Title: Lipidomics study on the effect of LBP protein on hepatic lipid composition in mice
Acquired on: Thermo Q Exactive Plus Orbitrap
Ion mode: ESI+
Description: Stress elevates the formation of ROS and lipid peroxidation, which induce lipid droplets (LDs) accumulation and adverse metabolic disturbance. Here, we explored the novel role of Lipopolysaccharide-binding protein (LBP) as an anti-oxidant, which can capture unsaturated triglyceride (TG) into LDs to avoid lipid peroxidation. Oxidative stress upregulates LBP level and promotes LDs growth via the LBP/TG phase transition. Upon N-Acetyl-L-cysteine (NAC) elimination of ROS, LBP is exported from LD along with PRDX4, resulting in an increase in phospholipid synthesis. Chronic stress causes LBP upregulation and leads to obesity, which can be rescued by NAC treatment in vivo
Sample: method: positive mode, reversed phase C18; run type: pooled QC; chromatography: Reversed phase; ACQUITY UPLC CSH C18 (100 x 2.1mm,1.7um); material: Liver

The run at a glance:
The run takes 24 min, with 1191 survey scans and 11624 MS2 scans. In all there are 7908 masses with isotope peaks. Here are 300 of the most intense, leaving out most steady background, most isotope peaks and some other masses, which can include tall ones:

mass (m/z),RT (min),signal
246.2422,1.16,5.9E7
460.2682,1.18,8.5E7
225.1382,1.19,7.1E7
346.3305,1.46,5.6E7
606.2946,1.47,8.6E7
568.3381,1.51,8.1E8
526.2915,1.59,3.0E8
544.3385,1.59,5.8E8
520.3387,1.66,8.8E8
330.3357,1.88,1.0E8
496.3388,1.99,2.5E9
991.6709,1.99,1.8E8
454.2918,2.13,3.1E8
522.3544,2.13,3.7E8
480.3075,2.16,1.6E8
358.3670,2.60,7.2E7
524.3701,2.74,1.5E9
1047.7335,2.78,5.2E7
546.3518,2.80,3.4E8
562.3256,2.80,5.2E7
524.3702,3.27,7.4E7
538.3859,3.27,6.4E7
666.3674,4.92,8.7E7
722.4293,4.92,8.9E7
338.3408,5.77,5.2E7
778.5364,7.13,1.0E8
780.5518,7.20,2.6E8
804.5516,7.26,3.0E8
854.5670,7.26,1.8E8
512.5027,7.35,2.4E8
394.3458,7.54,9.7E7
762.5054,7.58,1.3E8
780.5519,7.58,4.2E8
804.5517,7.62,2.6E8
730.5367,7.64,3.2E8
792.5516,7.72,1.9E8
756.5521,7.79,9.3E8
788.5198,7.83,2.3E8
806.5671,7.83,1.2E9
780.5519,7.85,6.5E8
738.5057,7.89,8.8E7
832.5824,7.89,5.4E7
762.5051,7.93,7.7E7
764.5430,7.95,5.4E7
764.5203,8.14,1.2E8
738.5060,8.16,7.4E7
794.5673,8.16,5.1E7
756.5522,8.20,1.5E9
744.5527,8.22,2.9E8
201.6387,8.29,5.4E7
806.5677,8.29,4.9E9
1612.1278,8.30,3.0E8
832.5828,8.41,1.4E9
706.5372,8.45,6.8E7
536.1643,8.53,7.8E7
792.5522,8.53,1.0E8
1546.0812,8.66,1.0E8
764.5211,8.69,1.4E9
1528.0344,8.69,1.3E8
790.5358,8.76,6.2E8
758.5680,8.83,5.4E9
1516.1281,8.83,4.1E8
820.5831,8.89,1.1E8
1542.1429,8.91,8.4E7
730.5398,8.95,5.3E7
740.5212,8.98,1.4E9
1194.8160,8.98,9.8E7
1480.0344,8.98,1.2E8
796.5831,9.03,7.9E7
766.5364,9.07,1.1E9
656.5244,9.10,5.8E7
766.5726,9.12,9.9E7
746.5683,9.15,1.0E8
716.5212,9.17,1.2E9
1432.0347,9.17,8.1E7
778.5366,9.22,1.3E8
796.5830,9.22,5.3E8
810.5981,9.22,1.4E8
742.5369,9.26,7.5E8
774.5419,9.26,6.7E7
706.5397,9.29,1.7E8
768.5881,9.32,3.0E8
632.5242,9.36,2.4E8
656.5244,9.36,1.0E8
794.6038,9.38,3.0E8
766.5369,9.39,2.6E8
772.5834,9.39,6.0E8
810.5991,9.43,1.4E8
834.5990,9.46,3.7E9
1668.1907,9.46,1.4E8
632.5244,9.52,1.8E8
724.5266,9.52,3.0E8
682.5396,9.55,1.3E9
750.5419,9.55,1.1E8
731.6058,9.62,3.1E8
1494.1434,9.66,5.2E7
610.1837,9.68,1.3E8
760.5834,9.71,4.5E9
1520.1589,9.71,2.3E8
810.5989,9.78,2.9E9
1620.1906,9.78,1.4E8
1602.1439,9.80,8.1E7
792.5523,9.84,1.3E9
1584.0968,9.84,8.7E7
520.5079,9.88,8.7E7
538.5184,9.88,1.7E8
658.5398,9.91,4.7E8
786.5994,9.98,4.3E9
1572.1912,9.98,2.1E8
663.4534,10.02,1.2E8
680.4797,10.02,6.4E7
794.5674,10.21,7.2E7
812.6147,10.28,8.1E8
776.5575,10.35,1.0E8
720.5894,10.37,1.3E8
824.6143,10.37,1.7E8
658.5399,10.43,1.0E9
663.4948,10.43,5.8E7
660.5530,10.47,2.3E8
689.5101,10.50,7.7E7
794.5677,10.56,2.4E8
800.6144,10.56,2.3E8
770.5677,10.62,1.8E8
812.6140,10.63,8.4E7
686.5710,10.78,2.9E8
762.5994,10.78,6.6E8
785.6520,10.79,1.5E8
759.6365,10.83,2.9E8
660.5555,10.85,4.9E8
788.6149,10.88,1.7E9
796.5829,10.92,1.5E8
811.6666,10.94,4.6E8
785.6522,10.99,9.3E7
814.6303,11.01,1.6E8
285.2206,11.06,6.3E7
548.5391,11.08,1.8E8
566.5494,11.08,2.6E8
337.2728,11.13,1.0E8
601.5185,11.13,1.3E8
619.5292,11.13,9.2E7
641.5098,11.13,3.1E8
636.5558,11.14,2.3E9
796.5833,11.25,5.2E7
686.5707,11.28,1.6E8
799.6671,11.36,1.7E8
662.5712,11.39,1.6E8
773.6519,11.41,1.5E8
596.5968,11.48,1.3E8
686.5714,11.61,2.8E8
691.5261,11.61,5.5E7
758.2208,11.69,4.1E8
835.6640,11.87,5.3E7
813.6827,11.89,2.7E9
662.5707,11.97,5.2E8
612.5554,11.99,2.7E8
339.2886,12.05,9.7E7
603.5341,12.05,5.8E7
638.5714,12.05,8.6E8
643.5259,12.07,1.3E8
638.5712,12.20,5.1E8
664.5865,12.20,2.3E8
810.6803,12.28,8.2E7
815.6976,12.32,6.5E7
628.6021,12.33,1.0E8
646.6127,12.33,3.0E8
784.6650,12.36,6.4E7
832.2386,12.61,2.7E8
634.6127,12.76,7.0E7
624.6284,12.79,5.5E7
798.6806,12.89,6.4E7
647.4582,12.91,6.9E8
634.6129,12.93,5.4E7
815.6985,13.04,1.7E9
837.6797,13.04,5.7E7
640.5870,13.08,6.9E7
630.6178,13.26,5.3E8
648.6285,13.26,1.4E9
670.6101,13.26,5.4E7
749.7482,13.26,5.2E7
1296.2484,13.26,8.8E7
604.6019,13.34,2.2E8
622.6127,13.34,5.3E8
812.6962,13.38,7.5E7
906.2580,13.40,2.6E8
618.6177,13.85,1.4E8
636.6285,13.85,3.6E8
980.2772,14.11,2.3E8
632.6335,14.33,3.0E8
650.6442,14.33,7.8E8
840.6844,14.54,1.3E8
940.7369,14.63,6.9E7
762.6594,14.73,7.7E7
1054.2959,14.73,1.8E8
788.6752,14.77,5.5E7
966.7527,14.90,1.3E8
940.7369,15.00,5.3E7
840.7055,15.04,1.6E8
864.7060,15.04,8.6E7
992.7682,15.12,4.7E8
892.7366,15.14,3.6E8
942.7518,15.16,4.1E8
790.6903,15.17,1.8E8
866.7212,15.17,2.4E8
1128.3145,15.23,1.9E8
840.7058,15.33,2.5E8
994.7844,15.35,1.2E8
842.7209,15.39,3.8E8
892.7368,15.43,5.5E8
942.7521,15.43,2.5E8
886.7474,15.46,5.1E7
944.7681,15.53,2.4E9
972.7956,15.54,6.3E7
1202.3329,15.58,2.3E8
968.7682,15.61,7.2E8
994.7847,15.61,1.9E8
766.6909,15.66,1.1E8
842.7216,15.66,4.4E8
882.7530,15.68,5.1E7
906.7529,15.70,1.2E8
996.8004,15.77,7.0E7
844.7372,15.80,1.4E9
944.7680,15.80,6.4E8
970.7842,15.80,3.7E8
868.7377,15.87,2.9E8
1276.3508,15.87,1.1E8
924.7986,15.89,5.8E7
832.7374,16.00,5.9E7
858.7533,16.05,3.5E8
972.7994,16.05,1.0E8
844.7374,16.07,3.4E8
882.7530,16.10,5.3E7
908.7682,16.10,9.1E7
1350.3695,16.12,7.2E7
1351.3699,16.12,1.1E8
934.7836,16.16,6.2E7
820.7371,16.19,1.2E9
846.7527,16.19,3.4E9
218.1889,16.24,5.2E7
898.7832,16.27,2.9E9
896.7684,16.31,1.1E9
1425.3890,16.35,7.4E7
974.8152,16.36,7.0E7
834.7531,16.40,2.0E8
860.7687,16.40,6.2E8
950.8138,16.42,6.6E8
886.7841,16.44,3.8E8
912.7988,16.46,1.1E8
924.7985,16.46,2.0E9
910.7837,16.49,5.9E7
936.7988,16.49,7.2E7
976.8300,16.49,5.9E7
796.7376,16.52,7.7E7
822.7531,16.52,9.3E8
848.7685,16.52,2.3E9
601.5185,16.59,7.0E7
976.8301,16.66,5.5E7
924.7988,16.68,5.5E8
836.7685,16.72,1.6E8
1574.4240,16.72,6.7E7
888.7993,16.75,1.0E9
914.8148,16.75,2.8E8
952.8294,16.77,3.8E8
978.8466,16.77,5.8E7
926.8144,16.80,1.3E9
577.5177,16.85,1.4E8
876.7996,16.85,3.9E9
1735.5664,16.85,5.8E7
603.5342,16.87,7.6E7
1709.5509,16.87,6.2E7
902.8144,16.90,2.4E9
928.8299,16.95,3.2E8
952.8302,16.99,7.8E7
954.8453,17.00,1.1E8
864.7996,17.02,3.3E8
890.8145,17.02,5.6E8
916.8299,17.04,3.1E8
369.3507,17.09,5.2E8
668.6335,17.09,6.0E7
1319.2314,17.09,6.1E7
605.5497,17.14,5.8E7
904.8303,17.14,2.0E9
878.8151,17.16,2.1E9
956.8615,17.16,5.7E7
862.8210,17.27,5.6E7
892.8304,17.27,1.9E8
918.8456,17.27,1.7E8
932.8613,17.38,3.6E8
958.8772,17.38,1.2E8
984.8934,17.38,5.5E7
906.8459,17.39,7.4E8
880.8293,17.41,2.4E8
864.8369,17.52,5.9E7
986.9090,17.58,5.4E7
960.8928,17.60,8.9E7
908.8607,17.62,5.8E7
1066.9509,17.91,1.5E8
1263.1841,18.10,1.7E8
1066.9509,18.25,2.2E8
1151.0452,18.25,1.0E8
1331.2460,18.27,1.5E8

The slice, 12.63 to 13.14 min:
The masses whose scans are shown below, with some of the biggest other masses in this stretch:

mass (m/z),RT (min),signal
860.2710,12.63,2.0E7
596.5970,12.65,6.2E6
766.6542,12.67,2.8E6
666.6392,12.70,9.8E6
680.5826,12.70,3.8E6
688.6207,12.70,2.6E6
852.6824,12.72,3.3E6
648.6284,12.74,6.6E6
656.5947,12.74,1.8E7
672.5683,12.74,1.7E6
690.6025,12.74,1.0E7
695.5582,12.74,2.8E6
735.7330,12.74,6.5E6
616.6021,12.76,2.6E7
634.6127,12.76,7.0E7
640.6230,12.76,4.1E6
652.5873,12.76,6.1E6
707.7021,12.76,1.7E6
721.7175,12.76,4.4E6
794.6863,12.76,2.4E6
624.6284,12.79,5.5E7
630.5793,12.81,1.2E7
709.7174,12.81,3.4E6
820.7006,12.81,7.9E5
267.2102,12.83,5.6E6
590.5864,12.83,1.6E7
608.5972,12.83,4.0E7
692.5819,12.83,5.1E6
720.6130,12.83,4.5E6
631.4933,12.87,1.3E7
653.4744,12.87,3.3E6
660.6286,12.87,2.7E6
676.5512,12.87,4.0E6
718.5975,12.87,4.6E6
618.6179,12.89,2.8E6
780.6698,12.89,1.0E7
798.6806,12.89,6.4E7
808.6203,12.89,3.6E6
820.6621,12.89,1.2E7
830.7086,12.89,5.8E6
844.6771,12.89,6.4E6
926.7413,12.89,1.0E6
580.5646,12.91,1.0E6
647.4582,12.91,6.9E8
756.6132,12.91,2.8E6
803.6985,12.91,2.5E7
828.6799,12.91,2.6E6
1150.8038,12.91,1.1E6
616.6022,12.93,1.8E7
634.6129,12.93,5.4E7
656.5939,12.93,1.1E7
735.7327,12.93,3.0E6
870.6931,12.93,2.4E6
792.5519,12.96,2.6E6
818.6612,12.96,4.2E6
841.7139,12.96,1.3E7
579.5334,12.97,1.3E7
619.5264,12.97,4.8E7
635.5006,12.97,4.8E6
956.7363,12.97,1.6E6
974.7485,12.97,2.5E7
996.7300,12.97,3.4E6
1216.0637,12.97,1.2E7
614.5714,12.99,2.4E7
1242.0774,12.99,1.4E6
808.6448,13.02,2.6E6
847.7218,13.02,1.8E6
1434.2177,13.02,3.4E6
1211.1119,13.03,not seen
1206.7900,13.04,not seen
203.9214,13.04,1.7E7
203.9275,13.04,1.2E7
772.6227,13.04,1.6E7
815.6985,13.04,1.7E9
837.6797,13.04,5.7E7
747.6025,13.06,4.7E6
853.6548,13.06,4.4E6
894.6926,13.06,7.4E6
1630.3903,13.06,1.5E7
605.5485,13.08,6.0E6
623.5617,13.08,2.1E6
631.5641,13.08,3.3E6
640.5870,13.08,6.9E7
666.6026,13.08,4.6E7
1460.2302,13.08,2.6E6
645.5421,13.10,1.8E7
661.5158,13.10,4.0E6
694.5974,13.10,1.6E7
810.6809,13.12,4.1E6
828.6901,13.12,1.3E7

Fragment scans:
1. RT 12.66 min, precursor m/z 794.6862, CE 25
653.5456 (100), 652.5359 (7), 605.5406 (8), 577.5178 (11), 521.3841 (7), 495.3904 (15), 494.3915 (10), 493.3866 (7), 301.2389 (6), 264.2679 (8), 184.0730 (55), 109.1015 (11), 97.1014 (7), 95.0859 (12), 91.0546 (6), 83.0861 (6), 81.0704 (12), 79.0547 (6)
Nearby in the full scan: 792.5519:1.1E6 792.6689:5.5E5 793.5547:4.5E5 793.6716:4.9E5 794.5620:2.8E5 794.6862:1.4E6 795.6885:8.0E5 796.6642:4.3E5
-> Fragments with one fitting formula: 109.1015 C8H13+, 97.1014 C7H13+, 95.0859 C7H11+, 91.0546 C7H7+, 83.0861 C6H11+, 81.0704 C6H9+, 79.0547 C6H7+. No formula scored well. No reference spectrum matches.

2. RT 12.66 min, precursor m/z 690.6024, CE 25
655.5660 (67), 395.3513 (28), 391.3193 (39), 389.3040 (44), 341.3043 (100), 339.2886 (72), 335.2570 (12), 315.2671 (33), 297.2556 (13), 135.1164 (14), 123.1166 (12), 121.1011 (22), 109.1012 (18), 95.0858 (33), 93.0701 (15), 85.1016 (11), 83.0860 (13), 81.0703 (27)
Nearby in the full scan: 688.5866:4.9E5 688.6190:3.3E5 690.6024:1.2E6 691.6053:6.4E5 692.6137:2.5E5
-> Lipid: DG 40:4 (C43H76O5, [M+NH4]+).
Annotated peaks:
655.5660 C43H75O4+ (loss of H2O + NH3)
395.3513 C25H47O3+
341.3043 C21H41O3+
339.2886 C21H39O3+
135.1164 C10H15+
123.1166 C9H15+
121.1011 C9H13+
109.1012 C8H13+
95.0858 C7H11+
93.0701 C7H9+
85.1016 C6H13+
83.0860 C6H11+
81.0703 C6H9+

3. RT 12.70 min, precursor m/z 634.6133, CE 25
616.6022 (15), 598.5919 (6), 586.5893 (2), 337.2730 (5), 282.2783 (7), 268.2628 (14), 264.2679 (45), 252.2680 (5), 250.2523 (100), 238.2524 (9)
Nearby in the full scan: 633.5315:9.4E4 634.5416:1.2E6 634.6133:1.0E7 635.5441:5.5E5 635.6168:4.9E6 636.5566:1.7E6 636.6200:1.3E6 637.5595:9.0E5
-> Cer 41:2;O2, C41H79NO3, [M+H]+; ceramide by its class-specific fragments. Sum composition; the individual chains are not resolved.
Annotated peaks:
616.6022 C41H78NO2+ (loss of H2O)
598.5919 C41H76NO+ (loss of 2 H2O)
337.2730 C21H37O3+
238.2524 C16H32N+

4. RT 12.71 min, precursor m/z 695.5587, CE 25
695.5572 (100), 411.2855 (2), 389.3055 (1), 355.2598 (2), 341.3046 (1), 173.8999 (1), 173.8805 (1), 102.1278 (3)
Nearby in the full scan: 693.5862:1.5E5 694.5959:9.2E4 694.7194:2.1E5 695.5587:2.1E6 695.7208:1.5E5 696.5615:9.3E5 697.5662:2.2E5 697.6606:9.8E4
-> Comes out with scan 2, and the two masses fit one molecule, C43H76O5, as [M+NH4]+ there and [M+Na]+ here. So this ion is probably C43H76NaO5+.

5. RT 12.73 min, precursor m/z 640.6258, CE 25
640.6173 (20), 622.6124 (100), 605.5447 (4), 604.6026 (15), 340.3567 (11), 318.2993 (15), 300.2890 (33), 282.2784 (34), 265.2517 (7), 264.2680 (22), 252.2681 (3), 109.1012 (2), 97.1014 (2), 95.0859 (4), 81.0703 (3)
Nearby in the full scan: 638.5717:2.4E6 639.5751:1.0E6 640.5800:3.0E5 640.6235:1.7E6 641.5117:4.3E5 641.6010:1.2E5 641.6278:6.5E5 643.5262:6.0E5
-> Probably Cer 40:0;O3, C40H81NO4, as [M+H]+. (p = 0.77).
Annotated peaks:
622.6124 C40H80NO3+ (loss of H2O)
604.6026 C40H78NO2+ (loss of 2 H2O)
340.3567 C22H46NO+
300.2890 C18H38NO2+
264.2680 C18H34N+

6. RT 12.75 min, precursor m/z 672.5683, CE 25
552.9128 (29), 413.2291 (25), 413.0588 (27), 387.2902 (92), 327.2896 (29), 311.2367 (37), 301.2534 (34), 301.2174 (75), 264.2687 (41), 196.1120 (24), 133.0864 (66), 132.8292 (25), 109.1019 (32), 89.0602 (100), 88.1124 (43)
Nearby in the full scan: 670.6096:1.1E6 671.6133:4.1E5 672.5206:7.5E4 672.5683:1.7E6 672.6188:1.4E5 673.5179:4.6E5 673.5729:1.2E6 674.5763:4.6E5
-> Appears at about the same time as scan 3, and the two masses fit one molecule, C41H79NO3, as [M+H]+ there and [M+K]+ here. Probably Cer 41:2;O2, C41H79NO3, as [M+K]+. This ion alone may not settle the call. (p = 0.87).
Annotated peaks:
327.2896 C20H39O3+
301.2534 C21H33O+
264.2687 C18H34N+
109.1019 C8H13+
88.1124 C5H14N+

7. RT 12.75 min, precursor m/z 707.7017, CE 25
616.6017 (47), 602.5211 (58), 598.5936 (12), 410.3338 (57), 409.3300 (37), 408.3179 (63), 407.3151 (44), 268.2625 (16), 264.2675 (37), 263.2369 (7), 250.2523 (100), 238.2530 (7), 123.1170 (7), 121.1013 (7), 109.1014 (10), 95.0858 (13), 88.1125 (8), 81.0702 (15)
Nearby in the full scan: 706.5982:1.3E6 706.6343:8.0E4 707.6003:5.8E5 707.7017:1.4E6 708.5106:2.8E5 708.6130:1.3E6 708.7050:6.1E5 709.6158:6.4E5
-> Fragments with one fitting formula: 123.1170 C9H15+, 121.1013 C9H13+, 109.1014 C8H13+, 95.0858 C7H11+, 88.1125 C5H14N+, 81.0702 C6H9+. No formula scored well. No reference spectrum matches.

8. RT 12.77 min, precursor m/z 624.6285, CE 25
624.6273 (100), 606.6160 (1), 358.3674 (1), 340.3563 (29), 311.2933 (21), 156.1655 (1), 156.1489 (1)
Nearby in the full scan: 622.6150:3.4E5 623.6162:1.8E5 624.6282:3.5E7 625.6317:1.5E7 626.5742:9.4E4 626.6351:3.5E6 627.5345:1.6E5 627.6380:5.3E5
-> Best ion formula, uncertain: C40H82NO3+. The call may need more than this one scan.

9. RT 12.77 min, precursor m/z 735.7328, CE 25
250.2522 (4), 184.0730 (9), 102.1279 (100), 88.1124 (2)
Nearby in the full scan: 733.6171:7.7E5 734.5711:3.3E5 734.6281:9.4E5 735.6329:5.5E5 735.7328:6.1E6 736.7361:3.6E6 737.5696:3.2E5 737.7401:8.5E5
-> Fragments with one fitting formula: 102.1279 C6H16N+. Candidate ion formulas, none certain: C47H95N2O3+ 0.16. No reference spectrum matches.

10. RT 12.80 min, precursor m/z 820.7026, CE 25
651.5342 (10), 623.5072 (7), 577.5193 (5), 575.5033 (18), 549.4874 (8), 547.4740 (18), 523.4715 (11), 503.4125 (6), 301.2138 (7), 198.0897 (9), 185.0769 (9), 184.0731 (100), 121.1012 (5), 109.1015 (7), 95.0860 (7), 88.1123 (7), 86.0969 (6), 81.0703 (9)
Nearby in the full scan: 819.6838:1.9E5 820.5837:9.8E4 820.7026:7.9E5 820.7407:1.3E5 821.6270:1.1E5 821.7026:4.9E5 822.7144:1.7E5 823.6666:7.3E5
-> Fragments with one fitting formula: 109.1015 C8H13+, 95.0860 C7H11+, 88.1123 C5H14N+, 86.0969 C5H12N+, 81.0703 C6H9+. No formula scored well. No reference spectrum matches.

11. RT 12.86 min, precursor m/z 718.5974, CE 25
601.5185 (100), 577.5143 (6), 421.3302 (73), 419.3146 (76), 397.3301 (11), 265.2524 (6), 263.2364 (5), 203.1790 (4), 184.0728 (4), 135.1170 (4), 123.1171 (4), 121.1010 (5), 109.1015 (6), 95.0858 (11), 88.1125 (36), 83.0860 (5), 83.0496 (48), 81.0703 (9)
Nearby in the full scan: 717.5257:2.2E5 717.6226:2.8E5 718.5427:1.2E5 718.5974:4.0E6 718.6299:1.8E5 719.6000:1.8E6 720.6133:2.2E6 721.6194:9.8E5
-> Best ion formula, uncertain: C44H80NO6+. (p = 0.76).
Annotated peaks:
601.5185 C39H69O4+ (loss of C5H11NO2)
265.2524 C18H33O+
263.2364 C18H31O+
203.1790 C15H23+
135.1170 C10H15+
121.1010 C9H13+
109.1015 C8H13+
95.0858 C7H11+
83.0860 C6H11+
83.0496 C5H7O+
81.0703 C6H9+

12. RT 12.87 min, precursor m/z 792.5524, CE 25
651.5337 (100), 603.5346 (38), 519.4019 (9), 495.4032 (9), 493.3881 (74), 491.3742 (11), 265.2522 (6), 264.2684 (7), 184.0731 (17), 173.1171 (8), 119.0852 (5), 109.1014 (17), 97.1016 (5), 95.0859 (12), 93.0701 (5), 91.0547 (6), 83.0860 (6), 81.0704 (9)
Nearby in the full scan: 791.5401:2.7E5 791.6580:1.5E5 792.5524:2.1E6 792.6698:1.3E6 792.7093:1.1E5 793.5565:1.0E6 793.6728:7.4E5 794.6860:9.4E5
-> Ion formula C45H79NO8P+; adduct and structure open. (p = 0.97).
Annotated peaks:
603.5346 C39H71O4+ (loss of C6H8NO4P)
493.3881 C30H53O5+
491.3742 C30H51O5+
265.2522 C18H33O+
264.2684 C18H34N+
184.0731 C5H15NO4P+
173.1171 C9H17O3+
119.0852 C9H11+
109.1014 C8H13+
97.1016 C7H13+
95.0859 C7H11+
93.0701 C7H9+
91.0547 C7H7+
83.0860 C6H11+
81.0704 C6H9+

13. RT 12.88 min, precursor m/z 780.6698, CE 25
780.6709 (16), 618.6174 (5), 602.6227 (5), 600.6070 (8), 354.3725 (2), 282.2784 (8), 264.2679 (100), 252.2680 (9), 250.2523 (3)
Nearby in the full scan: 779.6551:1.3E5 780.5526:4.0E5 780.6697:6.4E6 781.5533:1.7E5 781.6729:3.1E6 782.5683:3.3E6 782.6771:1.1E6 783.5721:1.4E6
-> Ion formula C47H90NO7+; adduct and structure open.

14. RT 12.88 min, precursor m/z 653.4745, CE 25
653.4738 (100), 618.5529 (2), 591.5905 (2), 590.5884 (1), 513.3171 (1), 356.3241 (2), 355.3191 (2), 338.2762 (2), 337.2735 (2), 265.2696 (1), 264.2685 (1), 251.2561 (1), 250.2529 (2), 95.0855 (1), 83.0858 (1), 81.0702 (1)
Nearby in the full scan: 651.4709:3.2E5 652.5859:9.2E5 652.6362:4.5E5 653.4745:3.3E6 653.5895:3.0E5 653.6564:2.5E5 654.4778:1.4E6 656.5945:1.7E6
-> Ion formula C39H66NaO6+; adduct and structure open. This ion alone may not settle the call.

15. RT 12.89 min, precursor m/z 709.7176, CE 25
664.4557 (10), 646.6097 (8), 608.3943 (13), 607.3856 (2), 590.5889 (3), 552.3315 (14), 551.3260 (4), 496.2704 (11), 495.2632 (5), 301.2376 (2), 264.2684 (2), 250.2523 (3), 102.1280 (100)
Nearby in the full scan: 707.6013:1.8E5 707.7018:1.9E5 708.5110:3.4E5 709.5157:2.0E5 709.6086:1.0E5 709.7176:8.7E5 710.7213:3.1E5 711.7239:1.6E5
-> Fragments with one fitting formula: 102.1280 C6H16N+. Candidate ion formulas, none certain: C45H93N2O3+ 0.16. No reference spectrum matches.

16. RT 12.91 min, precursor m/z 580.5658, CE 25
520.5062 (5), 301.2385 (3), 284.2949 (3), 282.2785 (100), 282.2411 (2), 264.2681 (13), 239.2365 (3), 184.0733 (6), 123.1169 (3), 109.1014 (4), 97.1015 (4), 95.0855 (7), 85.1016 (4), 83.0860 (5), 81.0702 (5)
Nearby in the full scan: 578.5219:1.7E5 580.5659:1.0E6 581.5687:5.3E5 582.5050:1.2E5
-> Ion formula C37H74NO3+; adduct and structure open. (p = 0.99).
Annotated peaks:
282.2785 C18H36NO+
264.2681 C18H34N+
109.1014 C8H13+
95.0855 C7H11+
85.1016 C6H13+
83.0860 C6H11+
81.0702 C6H9+

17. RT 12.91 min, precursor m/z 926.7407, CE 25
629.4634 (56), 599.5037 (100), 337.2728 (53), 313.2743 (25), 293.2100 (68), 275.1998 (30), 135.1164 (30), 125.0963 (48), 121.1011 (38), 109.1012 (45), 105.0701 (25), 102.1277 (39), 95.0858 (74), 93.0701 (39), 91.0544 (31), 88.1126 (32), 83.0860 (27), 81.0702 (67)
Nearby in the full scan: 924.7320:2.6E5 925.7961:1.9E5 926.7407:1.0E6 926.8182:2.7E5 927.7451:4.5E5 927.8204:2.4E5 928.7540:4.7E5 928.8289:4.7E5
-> Best ion formula, uncertain: C57H100NO8+. A better scan would help confirm this. (p = 0.76).
Annotated peaks:
599.5037 C39H67O4+
313.2743 C19H37O3+
135.1164 C10H15+
125.0963 C8H13O+
121.1011 C9H13+
109.1012 C8H13+
105.0701 C8H9+
95.0858 C7H11+
93.0701 C7H9+
91.0544 C7H7+
83.0860 C6H11+
81.0702 C6H9+

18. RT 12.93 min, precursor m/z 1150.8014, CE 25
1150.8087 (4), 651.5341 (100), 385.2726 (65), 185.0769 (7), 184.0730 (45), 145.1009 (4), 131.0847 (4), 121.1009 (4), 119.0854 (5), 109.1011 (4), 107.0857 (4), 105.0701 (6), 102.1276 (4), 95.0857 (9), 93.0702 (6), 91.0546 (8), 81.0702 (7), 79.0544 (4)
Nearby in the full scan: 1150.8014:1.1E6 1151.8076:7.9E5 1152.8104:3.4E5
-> Fragments with one fitting formula: 105.0701 C8H9+, 95.0857 C7H11+, 93.0702 C7H9+, 91.0546 C7H7+, 81.0702 C6H9+. No formula scored well. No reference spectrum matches.

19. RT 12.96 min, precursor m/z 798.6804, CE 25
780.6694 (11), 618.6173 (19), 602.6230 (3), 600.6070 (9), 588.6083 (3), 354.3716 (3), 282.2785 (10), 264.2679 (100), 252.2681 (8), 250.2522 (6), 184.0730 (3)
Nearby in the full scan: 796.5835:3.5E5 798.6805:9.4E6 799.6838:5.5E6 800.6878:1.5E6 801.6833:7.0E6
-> HexCer 18:1;O2/23:0, C47H91NO8, [M+H]+; hexosylceramide by its class-specific fragments. Double-bond positions are not determined.
Annotated peaks:
780.6694 C47H90NO7+ (loss of H2O)
618.6173 C41H80NO2+ (loss of C6H12O6)
600.6070 C41H78NO+ (loss of C6H14O7)
282.2785 C18H36NO+
252.2681 C17H34N+

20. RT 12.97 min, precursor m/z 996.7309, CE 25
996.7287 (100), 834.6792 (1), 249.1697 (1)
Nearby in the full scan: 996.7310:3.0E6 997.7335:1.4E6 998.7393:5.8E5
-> A weak lead: Hex2Cer 42:1;O2, C54H103NO13, [M+Na]+. This ion alone may not settle the call. (p = 0.52).
Annotated peaks:
996.7287 C54H103NNaO13+ precursor
834.6792 C48H93NNaO8+ (loss of C6H10O5)
249.1697 C12H25O5+

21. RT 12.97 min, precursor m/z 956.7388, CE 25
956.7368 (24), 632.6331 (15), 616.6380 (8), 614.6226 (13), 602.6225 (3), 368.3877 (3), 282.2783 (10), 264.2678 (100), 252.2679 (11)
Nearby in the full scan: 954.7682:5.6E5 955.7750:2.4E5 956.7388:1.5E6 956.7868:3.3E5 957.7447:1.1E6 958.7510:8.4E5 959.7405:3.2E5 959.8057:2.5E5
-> Best ion formula, uncertain: C54H102NO12+. This ion alone may not settle the call.

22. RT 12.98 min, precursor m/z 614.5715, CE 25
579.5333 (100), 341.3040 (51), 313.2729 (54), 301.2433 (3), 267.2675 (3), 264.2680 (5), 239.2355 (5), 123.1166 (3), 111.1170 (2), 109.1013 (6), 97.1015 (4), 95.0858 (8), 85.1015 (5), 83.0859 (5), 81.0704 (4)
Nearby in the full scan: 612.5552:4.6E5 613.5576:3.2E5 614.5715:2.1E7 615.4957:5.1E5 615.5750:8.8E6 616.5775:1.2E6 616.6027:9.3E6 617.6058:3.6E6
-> [M+NH4]+ of DG 16:0_18:0, C37H72O5 (rule-based lipid annotation).
Annotated peaks:
264.2680 C18H34N+
109.1013 C8H13+
95.0858 C7H11+
85.1015 C6H13+
83.0859 C6H11+

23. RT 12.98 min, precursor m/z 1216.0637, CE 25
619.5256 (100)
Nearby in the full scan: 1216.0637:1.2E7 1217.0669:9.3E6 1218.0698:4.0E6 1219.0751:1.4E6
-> Appears at about the same time as scan 22, and together they fit one molecule, C37H72O5, as [M+NH4]+ there and [2M+Na]+ here. That would make the ion C74H144NaO10+.

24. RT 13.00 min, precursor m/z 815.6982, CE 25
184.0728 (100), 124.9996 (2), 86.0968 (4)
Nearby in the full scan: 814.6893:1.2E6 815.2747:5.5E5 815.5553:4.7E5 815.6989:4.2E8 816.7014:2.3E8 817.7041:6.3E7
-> [M+H]+ of SM 42:1;O2, C47H95N2O6P. (p = 0.92).
Annotated peaks:
184.0728 C5H15NO4P+
86.0968 C5H12N+

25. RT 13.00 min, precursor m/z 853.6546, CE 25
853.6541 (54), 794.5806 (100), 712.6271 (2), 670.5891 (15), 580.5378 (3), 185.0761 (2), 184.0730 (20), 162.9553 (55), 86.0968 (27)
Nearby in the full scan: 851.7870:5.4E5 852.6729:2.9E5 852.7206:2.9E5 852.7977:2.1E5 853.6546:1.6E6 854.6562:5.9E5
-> Appears at about the same time as scan 24, and together they fit one molecule, C47H95N2O6P, as [M+H]+ there and [M+K]+ here. Probably SM 42:1;O2, C47H95N2O6P, as [M+K]+. This ion alone may not settle the call. (p = 0.71).
Annotated peaks:
853.6541 C47H95KN2O6P+ precursor
794.5806 C44H86KNO6P+ (loss of C3H9N)
86.0968 C5H12N+

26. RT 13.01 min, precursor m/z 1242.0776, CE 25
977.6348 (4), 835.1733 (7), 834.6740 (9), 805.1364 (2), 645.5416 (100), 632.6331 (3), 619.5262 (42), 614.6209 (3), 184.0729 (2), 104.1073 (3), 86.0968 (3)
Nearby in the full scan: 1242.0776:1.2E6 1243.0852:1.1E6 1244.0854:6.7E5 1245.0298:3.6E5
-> Best ion formula, uncertain: C78H145O10+. This ion alone may not settle the call. Much of the strong signal is not assigned to this ion.

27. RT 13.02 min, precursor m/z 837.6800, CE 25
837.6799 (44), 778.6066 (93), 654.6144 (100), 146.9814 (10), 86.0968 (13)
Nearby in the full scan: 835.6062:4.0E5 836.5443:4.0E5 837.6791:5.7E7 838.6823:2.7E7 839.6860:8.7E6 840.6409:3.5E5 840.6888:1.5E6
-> Comes out with scan 24, and the two masses fit one molecule, C47H95N2O6P, as [M+H]+ there and [M+Na]+ here. Probably SM 42:1;O2, C47H95N2O6P, as [M+Na]+. (p = 0.84).
Annotated peaks:
837.6799 C47H95N2NaO6P+ precursor
86.0968 C5H12N+

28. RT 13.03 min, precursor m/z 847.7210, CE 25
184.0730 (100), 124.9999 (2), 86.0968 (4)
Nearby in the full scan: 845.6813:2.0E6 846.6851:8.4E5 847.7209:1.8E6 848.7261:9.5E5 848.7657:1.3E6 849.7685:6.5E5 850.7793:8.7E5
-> Best ion formula, uncertain: C48H100N2O7P+. (p = 0.82).
Annotated peaks:
184.0730 C5H15NO4P+
86.0968 C5H12N+

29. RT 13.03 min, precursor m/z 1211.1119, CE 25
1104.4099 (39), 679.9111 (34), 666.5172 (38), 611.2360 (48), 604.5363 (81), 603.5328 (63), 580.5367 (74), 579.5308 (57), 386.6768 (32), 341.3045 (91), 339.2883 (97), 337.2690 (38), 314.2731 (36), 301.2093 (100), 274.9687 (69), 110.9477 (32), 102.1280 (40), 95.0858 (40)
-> Best ion formula, uncertain: C74H148NO10+. This ion alone may not settle the call. Much of the strong signal is not assigned to this ion.

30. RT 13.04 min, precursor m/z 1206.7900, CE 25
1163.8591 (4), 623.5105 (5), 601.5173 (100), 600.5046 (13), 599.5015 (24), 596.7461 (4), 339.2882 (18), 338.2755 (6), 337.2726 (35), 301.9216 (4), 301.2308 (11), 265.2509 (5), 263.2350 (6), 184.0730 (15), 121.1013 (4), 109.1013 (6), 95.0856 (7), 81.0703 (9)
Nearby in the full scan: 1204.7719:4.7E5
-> Fragments with one fitting formula: 109.1013 C8H13+, 95.0856 C7H11+, 81.0703 C6H9+. No formula scored well. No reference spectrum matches.

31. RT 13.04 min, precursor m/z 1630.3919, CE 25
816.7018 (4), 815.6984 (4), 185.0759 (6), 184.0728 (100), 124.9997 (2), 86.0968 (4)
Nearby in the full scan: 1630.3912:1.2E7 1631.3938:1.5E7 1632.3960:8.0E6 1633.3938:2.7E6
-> Comes out with scan 24, and the two masses fit one molecule, C47H95N2O6P, as [M+H]+ there and [2M+H]+ here. Probably SM 42:1;O2, C47H95N2O6P, as [2M+H]+. This ion alone may not settle the call. (p = 0.81)

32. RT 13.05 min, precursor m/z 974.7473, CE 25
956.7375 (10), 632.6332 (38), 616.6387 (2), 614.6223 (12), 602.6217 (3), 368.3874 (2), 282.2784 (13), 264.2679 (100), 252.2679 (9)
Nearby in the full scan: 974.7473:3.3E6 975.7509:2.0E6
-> Comes out with scan 20, and the two masses fit one molecule, C54H103NO13, as [M+Na]+ there and [M+H]+ here. Hex2Cer 18:1;O2/24:0, C54H103NO13, [M+H]+ (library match). (dihexosylceramide).
Annotated peaks:
956.7375 C54H102NO12+ (loss of H2O)
632.6332 C42H82NO2+
614.6223 C42H80NO+

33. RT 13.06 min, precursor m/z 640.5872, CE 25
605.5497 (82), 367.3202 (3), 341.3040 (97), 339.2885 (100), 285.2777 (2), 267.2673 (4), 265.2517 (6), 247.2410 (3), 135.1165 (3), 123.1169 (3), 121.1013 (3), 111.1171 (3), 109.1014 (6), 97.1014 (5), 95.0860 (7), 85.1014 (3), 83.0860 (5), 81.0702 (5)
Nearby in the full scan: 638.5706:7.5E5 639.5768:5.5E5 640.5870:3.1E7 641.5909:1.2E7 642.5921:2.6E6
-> diacylglycerol; DG 18:0_18:1; C39H74O5; [M+NH4]+.
Annotated peaks:
605.5497 C39H73O4+ (loss of H2O + NH3)
109.1014 C8H13+
97.1014 C7H13+
95.0860 C7H11+
83.0860 C6H11+
81.0702 C6H9+

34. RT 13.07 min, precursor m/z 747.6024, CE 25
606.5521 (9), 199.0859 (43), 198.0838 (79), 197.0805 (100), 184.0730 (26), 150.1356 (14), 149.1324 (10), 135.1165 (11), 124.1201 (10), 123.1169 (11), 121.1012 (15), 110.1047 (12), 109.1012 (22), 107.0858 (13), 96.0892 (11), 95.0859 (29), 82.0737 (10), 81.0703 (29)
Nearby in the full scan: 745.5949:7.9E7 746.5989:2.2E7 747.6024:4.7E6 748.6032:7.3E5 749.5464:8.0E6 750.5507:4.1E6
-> Best ion formula, uncertain: C44H82NaO7+.

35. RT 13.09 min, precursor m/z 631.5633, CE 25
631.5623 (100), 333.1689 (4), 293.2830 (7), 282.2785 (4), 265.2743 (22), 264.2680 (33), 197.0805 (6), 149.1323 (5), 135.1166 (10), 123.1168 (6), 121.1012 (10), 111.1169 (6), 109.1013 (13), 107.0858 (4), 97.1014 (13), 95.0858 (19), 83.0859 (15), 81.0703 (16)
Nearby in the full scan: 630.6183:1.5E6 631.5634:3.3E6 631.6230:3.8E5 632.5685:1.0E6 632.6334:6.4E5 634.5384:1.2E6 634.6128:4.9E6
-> Fragments with one fitting formula: 149.1323 C11H17+, 135.1166 C10H15+, 123.1168 C9H15+, 121.1012 C9H13+, 111.1169 C8H15+, 109.1013 C8H13+, 107.0858 C8H11+, 97.1014 C7H13+, 95.0858 C7H11+, 83.0859 C6H11+, 81.0703 C6H9+. No formula scored well. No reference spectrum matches.

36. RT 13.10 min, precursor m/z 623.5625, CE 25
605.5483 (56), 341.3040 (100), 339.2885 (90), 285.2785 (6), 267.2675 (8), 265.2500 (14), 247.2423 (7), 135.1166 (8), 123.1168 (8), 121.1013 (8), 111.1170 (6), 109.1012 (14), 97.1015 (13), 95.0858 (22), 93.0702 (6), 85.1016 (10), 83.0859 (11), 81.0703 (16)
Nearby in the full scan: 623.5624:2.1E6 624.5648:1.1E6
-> Elutes with scan 33, and the two masses fit one molecule, C39H74O5, as [M+NH4]+ there and [M+H]+ here. So this ion is probably C39H75O5+.

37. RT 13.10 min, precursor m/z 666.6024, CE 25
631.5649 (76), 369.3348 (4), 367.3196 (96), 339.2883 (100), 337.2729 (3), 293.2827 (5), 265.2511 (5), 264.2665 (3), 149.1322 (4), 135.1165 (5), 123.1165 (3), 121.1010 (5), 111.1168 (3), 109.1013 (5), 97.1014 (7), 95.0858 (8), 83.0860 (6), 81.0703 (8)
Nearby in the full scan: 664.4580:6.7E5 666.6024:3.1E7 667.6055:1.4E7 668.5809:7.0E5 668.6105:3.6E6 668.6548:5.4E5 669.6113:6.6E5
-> DG 18:1_20:1, C41H76O5, [M+NH4]+; diacylglycerol by its class-specific fragments. Chain lengths come from the fragments; sn-positions and double-bond positions are open.
Annotated peaks:
631.5649 C41H75O4+ (loss of H2O + NH3)
135.1165 C10H15+
121.1010 C9H13+
109.1013 C8H13+
97.1014 C7H13+
95.0858 C7H11+
83.0860 C6H11+
81.0703 C6H9+

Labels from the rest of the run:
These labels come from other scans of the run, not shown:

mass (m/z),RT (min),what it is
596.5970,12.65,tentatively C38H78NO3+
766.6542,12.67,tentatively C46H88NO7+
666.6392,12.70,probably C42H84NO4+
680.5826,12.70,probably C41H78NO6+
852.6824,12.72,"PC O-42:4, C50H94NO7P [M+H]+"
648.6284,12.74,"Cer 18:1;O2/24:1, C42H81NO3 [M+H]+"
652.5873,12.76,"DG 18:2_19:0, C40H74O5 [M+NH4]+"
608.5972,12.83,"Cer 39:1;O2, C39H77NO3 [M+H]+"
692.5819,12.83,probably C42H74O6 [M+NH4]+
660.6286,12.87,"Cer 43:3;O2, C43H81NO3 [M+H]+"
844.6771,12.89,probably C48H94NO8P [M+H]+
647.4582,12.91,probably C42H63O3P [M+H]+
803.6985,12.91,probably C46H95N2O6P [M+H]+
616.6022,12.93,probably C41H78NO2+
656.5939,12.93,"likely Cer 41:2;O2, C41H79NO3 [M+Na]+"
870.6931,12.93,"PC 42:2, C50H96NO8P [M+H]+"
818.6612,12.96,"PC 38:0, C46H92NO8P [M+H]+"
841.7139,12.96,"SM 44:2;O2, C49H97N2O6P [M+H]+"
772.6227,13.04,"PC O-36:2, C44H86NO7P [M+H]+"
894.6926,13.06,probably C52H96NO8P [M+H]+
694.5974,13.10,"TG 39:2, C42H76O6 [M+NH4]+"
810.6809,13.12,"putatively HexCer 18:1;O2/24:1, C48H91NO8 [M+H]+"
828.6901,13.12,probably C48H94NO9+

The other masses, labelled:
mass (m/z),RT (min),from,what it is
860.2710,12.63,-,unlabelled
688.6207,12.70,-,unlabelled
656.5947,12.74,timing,probably [M+Na]+ of the molecule that gives 634.6127 (Cer 41:2;O2)
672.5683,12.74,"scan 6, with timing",probably [M+K]+ of the molecule that gives 634.6127 (Cer 41:2;O2)
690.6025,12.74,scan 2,"DG 40:4, C43H76O5 [M+NH4]+"
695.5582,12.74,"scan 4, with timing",probably [M+Na]+ of the molecule that gives 690.6025 (DG 40:4)
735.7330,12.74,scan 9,unlabelled
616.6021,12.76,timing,probably [M+H-H2O]+ of the molecule that gives 634.6127 (Cer 41:2;O2)
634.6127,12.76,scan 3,"Cer 41:2;O2, C41H79NO3 [M+H]+"
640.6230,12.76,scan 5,"likely Cer 40:0;O3, C40H81NO4 [M+H]+"
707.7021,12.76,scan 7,unlabelled
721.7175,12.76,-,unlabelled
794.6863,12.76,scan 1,unlabelled
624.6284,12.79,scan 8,tentatively C40H82NO3+
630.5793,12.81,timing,probably [M+Na]+ of the molecule that gives 608.5972 (Cer 39:1;O2)
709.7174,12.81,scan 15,unlabelled
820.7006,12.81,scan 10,unlabelled
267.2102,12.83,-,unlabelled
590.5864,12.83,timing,probably [M+H-H2O]+ of the molecule that gives 608.5972 (Cer 39:1;O2)
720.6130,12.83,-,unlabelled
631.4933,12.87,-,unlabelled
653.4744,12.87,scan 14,probably C39H66NaO6+
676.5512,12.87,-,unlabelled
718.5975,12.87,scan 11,tentatively C44H80NO6+
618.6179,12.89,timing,probably an in-source fragment of the molecule that gives 798.6806 (HexCer 18:1;O2/23:0)
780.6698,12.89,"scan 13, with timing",probably [M+H-H2O]+ of the molecule that gives 798.6806 (HexCer 18:1;O2/23:0)
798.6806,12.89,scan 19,"HexCer 18:1;O2/23:0, C47H91NO8 [M+H]+"
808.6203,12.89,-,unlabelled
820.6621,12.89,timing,probably [M+Na]+ of the molecule that gives 798.6806 (HexCer 18:1;O2/23:0)
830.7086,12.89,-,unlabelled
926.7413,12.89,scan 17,tentatively C57H100NO8+
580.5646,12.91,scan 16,C37H74NO3+
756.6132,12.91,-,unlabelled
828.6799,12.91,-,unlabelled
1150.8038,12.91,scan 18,unlabelled
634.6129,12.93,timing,probably [M+H]+ of the molecule that gives 656.5939 (likely Cer 41:2;O2)
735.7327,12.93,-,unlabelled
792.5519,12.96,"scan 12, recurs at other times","C45H79NO8P+ (perhaps background, or a peak's tail)"
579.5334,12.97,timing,probably [M+H-H2O]+ of the molecule that gives 614.5714 (DG 16:0_18:0)
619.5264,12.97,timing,probably [M+Na]+ of the molecule that gives 614.5714 (DG 16:0_18:0)
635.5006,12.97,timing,probably [M+K]+ of the molecule that gives 614.5714 (DG 16:0_18:0)
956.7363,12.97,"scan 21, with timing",probably [M+H-H2O]+ of the molecule that gives 974.7485 (putatively Hex2Cer 18:1;O2/24:0)
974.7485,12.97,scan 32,"putatively Hex2Cer 18:1;O2/24:0, C54H103NO13 [M+H]+"
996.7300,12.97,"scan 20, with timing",probably [M+Na]+ of the molecule that gives 974.7485 (putatively Hex2Cer 18:1;O2/24:0)
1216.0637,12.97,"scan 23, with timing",probably [2M+Na]+ of the molecule that gives 614.5714 (DG 16:0_18:0)
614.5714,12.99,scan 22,"DG 16:0_18:0, C37H72O5 [M+NH4]+"
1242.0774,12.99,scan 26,tentatively C78H145O10+ (the spectrum may be mixed)
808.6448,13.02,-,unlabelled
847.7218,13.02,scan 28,tentatively C48H100N2O7P+
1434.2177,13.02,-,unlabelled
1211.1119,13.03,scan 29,"tentatively C74H148NO10+ (the spectrum may be mixed) (not in the survey scan, so doubtful)"
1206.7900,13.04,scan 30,unlabelled
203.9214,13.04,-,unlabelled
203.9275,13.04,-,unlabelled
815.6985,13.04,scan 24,"SM 42:1;O2, C47H95N2O6P [M+H]+"
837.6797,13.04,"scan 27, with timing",probably [M+Na]+ of the molecule that gives 815.6985 (SM 42:1;O2)
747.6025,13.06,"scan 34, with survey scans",probably an isotope peak of 744.5912
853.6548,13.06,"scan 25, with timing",probably [M+K]+ of the molecule that gives 815.6985 (SM 42:1;O2)
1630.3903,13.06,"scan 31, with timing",probably [2M+H]+ of the molecule that gives 815.6985 (SM 42:1;O2)
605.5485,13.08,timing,probably [M+H-H2O]+ of the molecule that gives 640.5870 (DG 18:0_18:1)
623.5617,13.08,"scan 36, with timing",probably [M+H]+ of the molecule that gives 640.5870 (DG 18:0_18:1)
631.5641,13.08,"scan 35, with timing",probably [M+H-H2O]+ of the molecule that gives 666.6026 (DG 18:1_20:1)
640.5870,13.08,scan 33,"DG 18:0_18:1, C39H74O5 [M+NH4]+"
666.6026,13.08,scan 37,"DG 18:1_20:1, C41H76O5 [M+NH4]+"
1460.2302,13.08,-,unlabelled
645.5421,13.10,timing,probably [M+Na]+ of the molecule that gives 640.5870 (DG 18:0_18:1)
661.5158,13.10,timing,probably [M+K]+ of the molecule that gives 640.5870 (DG 18:0_18:1)

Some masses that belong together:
- At 12.74 min, 2 masses probably come from one molecule, DG 40:4 (C43H76O5): 690.6025 [M+NH4]+ and 695.5582 [M+Na]+.
- At 12.76 min, 4 masses probably come from one molecule, Cer 41:2;O2 (C41H79NO3): 634.6127 [M+H]+, 656.5947 [M+Na]+, 672.5683 [M+K]+ and 616.6021 [M+H-H2O]+.
- At 12.83 min, 3 masses probably come from one molecule, Cer 39:1;O2 (C39H77NO3): 608.5972 [M+H]+, 630.5793 [M+Na]+ and 590.5864 [M+H-H2O]+.
- At 12.89 min, 4 masses probably come from one molecule, HexCer 18:1;O2/23:0 (C47H91NO8): 798.6806 [M+H]+, 820.6621 [M+Na]+, 780.6698 [M+H-H2O]+ and 618.6179 fragment.
- At 12.93 min, 2 masses probably come from one molecule, likely Cer 41:2;O2 (C41H79NO3): 656.5939 [M+Na]+ and 634.6129 [M+H]+.
- At 12.97 min, 3 masses probably come from one molecule, putatively Hex2Cer 18:1;O2/24:0 (C54H103NO13): 974.7485 [M+H]+, 996.7300 [M+Na]+ and 956.7363 [M+H-H2O]+.
- At 12.99 min, 5 masses probably come from one molecule, DG 16:0_18:0 (C37H72O5): 614.5714 [M+NH4]+, 619.5264 [M+Na]+, 635.5006 [M+K]+, 579.5334 [M+H-H2O]+ and 1216.0637 [2M+Na]+.
- At 13.04 min, 4 masses probably come from one molecule, SM 42:1;O2 (C47H95N2O6P): 815.6985 [M+H]+, 837.6797 [M+Na]+, 853.6548 [M+K]+ and 1630.3903 [2M+H]+.
- At 13.08 min, 5 masses probably come from one molecule, DG 18:0_18:1 (C39H74O5): 640.5870 [M+NH4]+, 623.5617 [M+H]+, 645.5421 [M+Na]+, 661.5158 [M+K]+ and 605.5485 [M+H-H2O]+.
- At 13.08 min, 2 masses probably come from one molecule, DG 18:1_20:1 (C41H76O5): 666.6026 [M+NH4]+ and 631.5641 [M+H-H2O]+.